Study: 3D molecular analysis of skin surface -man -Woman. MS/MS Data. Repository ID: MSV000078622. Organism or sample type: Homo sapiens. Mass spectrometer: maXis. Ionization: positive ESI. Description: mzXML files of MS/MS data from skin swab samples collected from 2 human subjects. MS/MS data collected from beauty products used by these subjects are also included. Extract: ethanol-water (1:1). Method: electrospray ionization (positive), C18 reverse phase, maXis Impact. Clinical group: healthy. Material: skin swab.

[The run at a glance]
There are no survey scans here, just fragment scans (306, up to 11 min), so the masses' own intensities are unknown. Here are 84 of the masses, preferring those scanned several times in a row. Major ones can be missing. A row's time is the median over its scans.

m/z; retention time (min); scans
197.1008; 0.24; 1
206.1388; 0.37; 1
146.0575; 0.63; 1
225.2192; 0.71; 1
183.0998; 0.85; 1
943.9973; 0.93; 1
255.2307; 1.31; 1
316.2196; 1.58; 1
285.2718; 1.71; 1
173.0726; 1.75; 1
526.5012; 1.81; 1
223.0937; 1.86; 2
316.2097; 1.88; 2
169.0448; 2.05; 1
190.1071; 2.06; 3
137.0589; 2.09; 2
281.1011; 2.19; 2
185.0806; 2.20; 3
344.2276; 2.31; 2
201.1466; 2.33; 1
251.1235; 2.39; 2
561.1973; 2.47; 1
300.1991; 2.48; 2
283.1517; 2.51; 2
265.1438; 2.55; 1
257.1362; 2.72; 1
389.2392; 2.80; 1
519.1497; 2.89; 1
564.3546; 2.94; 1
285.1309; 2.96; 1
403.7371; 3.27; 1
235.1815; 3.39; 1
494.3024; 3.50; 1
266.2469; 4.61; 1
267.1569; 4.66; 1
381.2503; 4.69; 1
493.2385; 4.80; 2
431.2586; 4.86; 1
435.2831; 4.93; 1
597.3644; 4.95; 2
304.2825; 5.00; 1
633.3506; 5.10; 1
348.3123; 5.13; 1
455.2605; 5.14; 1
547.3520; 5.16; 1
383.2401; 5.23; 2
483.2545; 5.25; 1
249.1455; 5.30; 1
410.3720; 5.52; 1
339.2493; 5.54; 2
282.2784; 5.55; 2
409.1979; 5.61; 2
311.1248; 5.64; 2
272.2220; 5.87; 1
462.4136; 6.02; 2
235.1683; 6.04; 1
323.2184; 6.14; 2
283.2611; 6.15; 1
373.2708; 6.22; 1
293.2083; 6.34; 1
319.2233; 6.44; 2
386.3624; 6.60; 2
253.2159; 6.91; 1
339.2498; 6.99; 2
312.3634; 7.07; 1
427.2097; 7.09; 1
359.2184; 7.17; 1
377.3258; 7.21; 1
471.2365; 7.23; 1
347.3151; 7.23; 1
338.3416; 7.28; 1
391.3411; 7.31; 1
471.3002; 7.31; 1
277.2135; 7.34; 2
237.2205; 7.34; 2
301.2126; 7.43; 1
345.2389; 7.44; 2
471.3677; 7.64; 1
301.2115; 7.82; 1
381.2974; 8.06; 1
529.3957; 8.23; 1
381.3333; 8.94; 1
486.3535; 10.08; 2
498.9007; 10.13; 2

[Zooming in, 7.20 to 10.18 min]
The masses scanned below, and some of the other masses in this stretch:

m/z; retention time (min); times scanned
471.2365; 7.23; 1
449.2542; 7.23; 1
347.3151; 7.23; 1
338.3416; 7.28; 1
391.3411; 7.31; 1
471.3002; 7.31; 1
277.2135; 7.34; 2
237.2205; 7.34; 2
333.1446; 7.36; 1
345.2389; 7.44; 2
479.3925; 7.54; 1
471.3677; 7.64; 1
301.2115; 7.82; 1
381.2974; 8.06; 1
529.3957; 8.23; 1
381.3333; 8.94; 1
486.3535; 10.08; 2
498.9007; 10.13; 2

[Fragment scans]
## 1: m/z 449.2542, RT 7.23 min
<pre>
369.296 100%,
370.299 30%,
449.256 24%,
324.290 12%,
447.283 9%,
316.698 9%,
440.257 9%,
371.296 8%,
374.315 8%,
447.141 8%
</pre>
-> Tentative composition C20H42NaO7S+. Confidence 0.58.
Peak assignments: 369.296: C20H42NaO4+ loss of SO3; 449.256: C20H42NaO7S+ (precursor)
Candidates for C20H42O7S [M+Na]+, with the chance of each: 2-[2-(2-tetradecoxyethoxy)ethoxy]ethyl hydrogen sulfate, CCCCCCCCCCCCCCOCCOCCOCCOS(=O)(=O)O 38%; something else 62%

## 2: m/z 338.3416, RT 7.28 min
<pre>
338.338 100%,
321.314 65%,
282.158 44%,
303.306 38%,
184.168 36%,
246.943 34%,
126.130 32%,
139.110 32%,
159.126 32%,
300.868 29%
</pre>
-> Tentatively the lipid FA 22:1 amide (C22H43NO, [M+H]+). Some main peaks are unassigned, so the spectrum may be mixed.

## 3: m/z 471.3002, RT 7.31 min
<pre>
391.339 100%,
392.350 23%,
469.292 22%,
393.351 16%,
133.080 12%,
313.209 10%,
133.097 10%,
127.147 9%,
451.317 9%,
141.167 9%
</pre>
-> Tentatively CCCCCCCCCCCCCCOCCOCCOCCOCCOS(=O)(=O)O or a related isomer (C22H46O8S, [M+H]+). This scan alone may not settle the call. Confidence 0.53.
Peak assignments: 127.147: C9H19+; 391.339: C22H47O5+ loss of SO3

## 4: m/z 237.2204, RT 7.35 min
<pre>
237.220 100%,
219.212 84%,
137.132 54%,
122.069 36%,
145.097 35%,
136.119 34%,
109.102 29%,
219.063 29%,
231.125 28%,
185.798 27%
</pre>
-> Tentative composition C16H29O+. This scan alone may not settle the call. Some main peaks are unassigned, so the spectrum may be mixed.

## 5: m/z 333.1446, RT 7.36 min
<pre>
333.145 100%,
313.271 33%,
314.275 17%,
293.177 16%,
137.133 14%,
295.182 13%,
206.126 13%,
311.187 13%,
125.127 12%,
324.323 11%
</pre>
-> Tentative composition C20H22NaO3+. This ion alone may not settle the call. Some main peaks are unassigned, so the spectrum may be mixed.

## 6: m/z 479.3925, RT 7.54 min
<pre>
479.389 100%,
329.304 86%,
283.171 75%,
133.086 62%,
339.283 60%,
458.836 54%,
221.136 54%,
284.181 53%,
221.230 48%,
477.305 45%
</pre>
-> Tentative composition C26H55O7+. Some main peaks are unassigned, so the spectrum may be mixed.

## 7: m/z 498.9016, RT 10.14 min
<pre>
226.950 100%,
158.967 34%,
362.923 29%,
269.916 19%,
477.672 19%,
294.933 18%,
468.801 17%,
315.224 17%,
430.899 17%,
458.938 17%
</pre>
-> Likely salt cluster ion. Confidence 0.65.

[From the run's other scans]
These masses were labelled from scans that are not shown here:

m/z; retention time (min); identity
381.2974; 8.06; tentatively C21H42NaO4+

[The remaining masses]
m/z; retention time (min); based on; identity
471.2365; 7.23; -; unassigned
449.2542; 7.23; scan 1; tentatively C20H42NaO7S+
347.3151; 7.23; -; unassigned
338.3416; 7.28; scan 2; tentatively FA 22:1 amide, C22H43NO [M+H]+ (the spectrum may be mixed), usually a lab contaminant
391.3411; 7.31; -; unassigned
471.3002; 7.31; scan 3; tentatively CCCCCCCCCCCCCCOCCOCCOCCOCCOS(=O)(=O)O or an isomer, C22H46O8S [M+H]+, usually a lab contaminant
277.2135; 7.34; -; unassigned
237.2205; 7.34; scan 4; tentatively C16H29O+ (the spectrum may be mixed)
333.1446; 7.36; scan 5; tentatively C20H22NaO3+ (the spectrum may be mixed)
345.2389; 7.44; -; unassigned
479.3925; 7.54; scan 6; tentatively C26H55O7+ (the spectrum may be mixed)
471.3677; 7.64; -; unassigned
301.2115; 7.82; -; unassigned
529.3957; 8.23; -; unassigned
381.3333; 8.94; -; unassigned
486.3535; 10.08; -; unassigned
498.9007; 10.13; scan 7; probably a salt cluster ion